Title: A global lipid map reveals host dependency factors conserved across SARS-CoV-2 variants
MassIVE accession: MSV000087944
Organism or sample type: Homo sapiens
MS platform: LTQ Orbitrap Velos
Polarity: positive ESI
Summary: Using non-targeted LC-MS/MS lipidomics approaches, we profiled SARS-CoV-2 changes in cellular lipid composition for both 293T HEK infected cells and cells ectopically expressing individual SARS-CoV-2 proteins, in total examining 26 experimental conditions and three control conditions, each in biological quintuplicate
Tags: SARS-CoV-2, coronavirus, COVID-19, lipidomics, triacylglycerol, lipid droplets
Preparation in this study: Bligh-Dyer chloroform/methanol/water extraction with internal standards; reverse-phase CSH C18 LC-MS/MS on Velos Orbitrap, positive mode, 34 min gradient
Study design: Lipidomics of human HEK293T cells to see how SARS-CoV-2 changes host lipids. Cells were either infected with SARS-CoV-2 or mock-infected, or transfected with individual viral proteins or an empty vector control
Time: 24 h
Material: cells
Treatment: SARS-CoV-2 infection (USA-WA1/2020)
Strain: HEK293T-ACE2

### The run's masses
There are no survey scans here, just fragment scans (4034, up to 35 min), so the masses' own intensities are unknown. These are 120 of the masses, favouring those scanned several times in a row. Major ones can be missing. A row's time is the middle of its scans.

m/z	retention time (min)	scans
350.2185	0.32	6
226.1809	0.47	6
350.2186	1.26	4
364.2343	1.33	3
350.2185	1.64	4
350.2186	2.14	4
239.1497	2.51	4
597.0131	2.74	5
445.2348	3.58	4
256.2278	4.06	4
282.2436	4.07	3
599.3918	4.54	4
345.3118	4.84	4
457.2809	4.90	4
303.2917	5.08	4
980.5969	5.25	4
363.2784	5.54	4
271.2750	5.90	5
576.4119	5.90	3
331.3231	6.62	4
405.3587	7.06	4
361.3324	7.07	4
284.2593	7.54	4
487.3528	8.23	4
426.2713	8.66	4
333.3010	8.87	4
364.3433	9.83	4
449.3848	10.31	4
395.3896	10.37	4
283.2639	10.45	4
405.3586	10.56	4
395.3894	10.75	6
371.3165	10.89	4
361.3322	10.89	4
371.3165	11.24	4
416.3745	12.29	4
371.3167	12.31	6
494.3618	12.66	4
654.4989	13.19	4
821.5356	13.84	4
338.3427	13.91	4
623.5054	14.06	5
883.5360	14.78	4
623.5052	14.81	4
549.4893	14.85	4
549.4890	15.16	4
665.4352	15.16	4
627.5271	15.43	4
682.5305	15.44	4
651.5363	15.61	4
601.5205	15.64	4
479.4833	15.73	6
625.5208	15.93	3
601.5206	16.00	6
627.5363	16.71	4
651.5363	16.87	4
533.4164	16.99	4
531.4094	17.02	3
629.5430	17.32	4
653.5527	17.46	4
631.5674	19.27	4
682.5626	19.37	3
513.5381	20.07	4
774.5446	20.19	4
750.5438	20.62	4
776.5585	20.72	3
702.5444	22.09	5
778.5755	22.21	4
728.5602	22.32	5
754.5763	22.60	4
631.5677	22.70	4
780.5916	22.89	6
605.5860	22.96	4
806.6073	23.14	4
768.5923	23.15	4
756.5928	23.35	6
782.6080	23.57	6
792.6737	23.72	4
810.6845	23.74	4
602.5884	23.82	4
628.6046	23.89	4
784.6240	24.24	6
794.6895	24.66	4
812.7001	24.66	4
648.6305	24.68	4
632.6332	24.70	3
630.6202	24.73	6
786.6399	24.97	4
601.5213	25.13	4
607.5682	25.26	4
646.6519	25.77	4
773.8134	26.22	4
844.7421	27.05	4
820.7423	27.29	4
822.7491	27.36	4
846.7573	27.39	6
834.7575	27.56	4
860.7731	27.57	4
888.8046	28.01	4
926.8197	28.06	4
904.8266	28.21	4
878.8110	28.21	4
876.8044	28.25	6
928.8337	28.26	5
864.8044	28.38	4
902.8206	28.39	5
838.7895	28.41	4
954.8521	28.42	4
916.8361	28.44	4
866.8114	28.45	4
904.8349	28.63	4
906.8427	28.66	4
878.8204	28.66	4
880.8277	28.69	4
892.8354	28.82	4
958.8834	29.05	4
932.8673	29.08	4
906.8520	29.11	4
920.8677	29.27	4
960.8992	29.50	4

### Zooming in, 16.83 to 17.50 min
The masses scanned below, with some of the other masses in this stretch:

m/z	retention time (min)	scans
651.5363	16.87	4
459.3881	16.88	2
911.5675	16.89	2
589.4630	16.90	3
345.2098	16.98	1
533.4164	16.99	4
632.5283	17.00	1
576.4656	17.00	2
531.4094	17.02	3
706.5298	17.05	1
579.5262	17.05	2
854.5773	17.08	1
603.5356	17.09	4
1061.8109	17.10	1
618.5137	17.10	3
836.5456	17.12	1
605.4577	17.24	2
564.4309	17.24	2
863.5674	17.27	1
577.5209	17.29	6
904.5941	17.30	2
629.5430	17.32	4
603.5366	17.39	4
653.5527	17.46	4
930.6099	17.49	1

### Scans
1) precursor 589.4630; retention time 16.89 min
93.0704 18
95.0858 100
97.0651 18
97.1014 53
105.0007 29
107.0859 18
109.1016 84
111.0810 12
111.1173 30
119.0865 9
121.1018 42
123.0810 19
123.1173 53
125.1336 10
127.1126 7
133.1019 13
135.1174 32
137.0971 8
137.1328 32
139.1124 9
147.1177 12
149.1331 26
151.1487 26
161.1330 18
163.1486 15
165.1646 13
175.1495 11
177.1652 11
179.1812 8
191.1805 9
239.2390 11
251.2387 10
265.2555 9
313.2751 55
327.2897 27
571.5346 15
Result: Formula candidates: C40H61O3+, score 0.73. Assuming C40H61O3+: assigned product ions: 327.2897 C20H39O3+, 313.2751 C19H37O3+, 251.2387 C17H31O+, 239.2390 C16H31O+, 191.1805 C14H23+, 177.1652 C13H21+, 175.1495 C13H19+, 165.1646 C12H21+, 163.1486 C12H19+, 161.1330 C12H17+, 151.1487 C11H19+, 149.1331 C11H17+, 147.1177 C11H15+, 139.1124 C9H15O+, 137.1328 C10H17+, 137.0971 C9H13O+, 135.1174 C10H15+, 133.1019 C10H13+, 127.1126 C8H15O+, 125.1336 C9H17+, 123.1173 C9H15+, 123.0810 C8H11O+, 121.1018 C9H13+, 119.0865 C9H11+, 111.1173 C8H15+, 111.0810 C7H11O+, 109.1016 C8H13+, 107.0859 C8H11+, 97.1014 C7H13+, 97.0651 C6H9O+, 95.0858 C7H11+, 93.0704 C7H9+. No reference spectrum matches.

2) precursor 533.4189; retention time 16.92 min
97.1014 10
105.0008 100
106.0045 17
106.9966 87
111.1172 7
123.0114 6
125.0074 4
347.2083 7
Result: Small ions: 111.1172 C8H15+, 97.1014 C7H13+. Formula: undetermined. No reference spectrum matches.

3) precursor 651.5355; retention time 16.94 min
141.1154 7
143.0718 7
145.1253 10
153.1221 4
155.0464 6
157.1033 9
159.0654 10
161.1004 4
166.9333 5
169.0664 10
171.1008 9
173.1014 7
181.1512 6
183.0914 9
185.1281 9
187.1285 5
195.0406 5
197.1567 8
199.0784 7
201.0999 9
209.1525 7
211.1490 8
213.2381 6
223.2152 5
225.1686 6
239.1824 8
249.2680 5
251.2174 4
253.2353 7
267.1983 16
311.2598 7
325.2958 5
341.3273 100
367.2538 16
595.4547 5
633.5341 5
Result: The ion is C43H71O4+. This scan alone may not settle the call. Much of the strong signal is not assigned to this ion.

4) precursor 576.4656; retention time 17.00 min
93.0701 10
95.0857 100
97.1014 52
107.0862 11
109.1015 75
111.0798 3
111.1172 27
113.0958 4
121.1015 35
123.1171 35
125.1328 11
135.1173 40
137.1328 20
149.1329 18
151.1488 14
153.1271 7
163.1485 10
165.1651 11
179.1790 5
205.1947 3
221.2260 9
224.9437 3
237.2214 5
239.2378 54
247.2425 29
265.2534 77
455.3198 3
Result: Small ions: 165.1651 C12H21+, 163.1485 C12H19+, 151.1488 C11H19+, 149.1329 C11H17+, 137.1328 C10H17+, 135.1173 C10H15+, 125.1328 C9H17+, 123.1171 C9H15+, 121.1015 C9H13+, 111.1172 C8H15+, 109.1015 C8H13+, 107.0862 C8H11+, 97.1014 C7H13+, 95.0857 C7H11+, 93.0701 C7H9+. Formula candidates: C35H62NO5+, score 0.50; C32H66NO5S+, score 0.12. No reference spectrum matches.

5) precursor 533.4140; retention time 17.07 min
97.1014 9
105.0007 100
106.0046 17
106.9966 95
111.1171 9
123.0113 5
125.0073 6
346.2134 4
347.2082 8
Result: Small ions: 111.1171 C8H15+, 97.1014 C7H13+. Formula: undetermined. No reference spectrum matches.

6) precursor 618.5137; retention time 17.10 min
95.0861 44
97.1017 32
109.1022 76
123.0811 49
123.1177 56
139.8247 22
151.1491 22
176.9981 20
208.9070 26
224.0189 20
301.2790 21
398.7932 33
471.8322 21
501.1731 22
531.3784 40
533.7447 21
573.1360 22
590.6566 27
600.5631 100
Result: Small ions: 151.1491 C11H19+, 123.1177 C9H15+, 123.0811 C8H11O+, 109.1022 C8H13+, 97.1017 C7H13+, 95.0861 C7H11+. Formula: undetermined. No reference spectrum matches.

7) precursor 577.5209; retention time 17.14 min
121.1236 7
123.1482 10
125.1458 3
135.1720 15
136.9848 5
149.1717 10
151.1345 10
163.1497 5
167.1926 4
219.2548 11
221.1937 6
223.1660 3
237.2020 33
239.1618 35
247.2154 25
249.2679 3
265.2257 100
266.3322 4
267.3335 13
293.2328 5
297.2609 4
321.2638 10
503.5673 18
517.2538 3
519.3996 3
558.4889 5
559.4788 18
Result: Ion formula probably C37H69O4+. This scan alone may not settle the call. Much of the strong signal is not assigned to this ion.

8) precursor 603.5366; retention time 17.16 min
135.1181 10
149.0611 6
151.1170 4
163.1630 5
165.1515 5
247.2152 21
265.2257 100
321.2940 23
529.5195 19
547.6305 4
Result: Ion formula probably C39H71O4+. Much of the strong signal is not assigned to this ion.

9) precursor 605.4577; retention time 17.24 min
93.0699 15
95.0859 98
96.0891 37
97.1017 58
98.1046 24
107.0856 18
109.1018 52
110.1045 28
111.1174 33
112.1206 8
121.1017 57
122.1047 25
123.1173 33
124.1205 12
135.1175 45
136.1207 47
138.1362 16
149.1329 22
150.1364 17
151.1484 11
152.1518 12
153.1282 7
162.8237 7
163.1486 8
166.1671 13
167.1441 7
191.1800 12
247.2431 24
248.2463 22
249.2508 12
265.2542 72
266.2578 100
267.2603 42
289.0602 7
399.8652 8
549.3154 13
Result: Ion formula probably C32H65N2O6S+. Another ion of the same compound would help confirm this. Estimated probability 0.89.
Assigned peaks:
- 265.2542: C18H33O+
- 247.2431: C18H31+
- 191.1800: C14H23+
- 167.1441: C11H19O+
- 163.1486: C12H19+
- 153.1282: C10H17O+
- 151.1484: C11H19+
- 149.1329: C11H17+
- 135.1175: C10H15+
- 123.1173: C9H15+
- 121.1017: C9H13+
- 111.1174: C8H15+
- 109.1018: C8H13+
- 107.0856: C8H11+
- 97.1017: C7H13+
- 95.0859: C7H11+
- 93.0699: C7H9+

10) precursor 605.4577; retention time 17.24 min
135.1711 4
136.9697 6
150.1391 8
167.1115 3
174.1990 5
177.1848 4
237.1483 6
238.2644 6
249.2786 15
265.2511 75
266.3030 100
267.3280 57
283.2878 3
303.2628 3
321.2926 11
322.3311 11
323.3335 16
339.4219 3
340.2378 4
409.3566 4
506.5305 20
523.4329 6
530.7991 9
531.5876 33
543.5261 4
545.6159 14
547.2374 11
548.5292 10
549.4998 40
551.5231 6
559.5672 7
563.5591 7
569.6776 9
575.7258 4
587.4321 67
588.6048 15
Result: Ion formula probably C32H65N2O6S+. Another ion of the same compound would help confirm this. Much of the strong signal is not assigned to this ion.

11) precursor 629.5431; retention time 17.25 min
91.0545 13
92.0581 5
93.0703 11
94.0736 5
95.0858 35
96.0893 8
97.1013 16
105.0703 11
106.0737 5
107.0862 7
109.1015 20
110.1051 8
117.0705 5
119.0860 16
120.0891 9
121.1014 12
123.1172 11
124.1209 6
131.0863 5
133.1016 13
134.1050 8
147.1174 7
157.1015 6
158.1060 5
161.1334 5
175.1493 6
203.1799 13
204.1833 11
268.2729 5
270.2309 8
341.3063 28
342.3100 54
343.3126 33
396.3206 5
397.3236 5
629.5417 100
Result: Small ions: 161.1334 C12H17+, 157.1015 C12H13+, 147.1174 C11H15+, 133.1016 C10H13+, 131.0863 C10H11+, 123.1172 C9H15+, 121.1014 C9H13+, 119.0860 C9H11+, 117.0705 C9H9+, 109.1015 C8H13+, 107.0862 C8H11+, 105.0703 C8H9+, 97.1013 C7H13+, 95.0858 C7H11+, 93.0703 C7H9+, 91.0545 C7H7+. Possible markers: 91.0545 (benzyl or tropylium). Formula: undetermined. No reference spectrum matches.

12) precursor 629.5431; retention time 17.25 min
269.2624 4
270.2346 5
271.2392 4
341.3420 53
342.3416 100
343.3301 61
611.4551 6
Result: Ion formula probably C41H71O4+. What was isolated is the M+2 isotope of that ion.

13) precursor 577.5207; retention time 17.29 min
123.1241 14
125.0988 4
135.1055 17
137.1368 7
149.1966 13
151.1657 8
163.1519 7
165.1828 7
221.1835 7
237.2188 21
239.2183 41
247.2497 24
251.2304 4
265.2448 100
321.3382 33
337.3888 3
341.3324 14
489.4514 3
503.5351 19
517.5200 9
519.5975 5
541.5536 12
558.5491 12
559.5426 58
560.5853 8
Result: The ion is C37H69O4+. This scan alone may not settle the call. Much of the strong signal is not assigned to this ion.

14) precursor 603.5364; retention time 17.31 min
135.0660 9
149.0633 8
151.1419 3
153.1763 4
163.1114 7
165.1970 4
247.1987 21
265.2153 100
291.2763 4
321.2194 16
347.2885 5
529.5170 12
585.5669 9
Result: Ion formula probably C39H71O4+.

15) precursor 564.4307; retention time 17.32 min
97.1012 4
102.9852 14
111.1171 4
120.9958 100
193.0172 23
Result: Likely formula C30H58O6S ([M+NH4]+, ion C30H62NO6S+). Estimated probability 0.83.
Chance of each structure for C30H58O6S [M+NH4]+:
- 46% Propanoic acid, 3,3'-sulfonylbis-, didodecyl ester, CCCCCCCCCCCCOC(=O)CCS(=O)(=O)CCC(=O)OCCCCCCCCCCCC
- 54% other
Assigned peaks:
- 193.0172: C6H9O5S+
- 120.9958: C3H5O3S+
- 111.1171: C8H15+
- 102.9852: C3H3O2S+

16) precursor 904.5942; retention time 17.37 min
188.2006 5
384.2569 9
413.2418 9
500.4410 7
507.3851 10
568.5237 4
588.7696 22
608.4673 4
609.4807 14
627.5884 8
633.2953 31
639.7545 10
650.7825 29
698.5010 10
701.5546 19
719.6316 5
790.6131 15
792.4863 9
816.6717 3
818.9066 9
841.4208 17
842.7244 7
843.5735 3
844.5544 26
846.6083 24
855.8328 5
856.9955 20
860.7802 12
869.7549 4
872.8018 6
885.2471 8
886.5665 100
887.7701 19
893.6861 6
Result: Ion formula probably C47H87NO13P+. This scan alone may not settle the call. Much of the strong signal is not assigned to this ion.

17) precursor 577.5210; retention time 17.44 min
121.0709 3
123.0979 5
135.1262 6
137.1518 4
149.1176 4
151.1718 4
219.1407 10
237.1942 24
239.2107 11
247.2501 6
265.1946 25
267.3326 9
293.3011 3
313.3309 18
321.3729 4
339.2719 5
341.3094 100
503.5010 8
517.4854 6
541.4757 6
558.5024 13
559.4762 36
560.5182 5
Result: Ion formula probably C37H69O4+. This scan alone may not settle the call. Much of the strong signal is not assigned to this ion.

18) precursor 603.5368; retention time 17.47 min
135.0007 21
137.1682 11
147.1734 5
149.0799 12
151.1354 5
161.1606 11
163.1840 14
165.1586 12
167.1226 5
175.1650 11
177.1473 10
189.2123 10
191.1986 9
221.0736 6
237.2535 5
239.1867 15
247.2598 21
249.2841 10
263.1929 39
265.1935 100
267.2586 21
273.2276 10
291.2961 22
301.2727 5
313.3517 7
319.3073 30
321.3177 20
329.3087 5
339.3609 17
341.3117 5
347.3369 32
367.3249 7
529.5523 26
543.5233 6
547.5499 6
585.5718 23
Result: Ion formula probably C39H71O4+. Much of the strong signal is not assigned to this ion.

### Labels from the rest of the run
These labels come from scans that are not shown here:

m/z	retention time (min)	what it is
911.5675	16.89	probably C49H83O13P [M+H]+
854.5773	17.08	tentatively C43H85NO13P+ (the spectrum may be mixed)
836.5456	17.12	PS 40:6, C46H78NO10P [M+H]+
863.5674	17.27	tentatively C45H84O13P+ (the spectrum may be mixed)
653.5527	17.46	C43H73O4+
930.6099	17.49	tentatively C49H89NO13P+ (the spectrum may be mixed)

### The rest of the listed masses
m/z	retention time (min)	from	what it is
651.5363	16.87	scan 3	probably C43H71O4+ (the spectrum may be mixed)
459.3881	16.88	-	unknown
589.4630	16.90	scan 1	unknown
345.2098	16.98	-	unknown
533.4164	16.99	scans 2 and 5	unknown
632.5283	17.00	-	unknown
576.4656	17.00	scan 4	unknown
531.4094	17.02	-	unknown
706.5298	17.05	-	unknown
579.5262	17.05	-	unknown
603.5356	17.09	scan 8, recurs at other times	tentatively C39H71O4+ (the spectrum may be mixed) (perhaps background, or a peak's tail)
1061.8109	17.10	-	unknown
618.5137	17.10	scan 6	unknown
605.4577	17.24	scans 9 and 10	tentatively C32H65N2O6S+
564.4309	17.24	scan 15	probably C30H58O6S [M+NH4]+
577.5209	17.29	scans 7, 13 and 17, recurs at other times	tentatively C37H69O4+ (the spectrum may be mixed) (perhaps background, or a peak's tail)
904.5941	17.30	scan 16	tentatively C47H87NO13P+ (the spectrum may be mixed)
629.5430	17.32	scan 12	perhaps an isotope peak of C41H71O4+
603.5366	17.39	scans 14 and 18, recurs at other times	tentatively C39H71O4+ (perhaps background, or a peak's tail)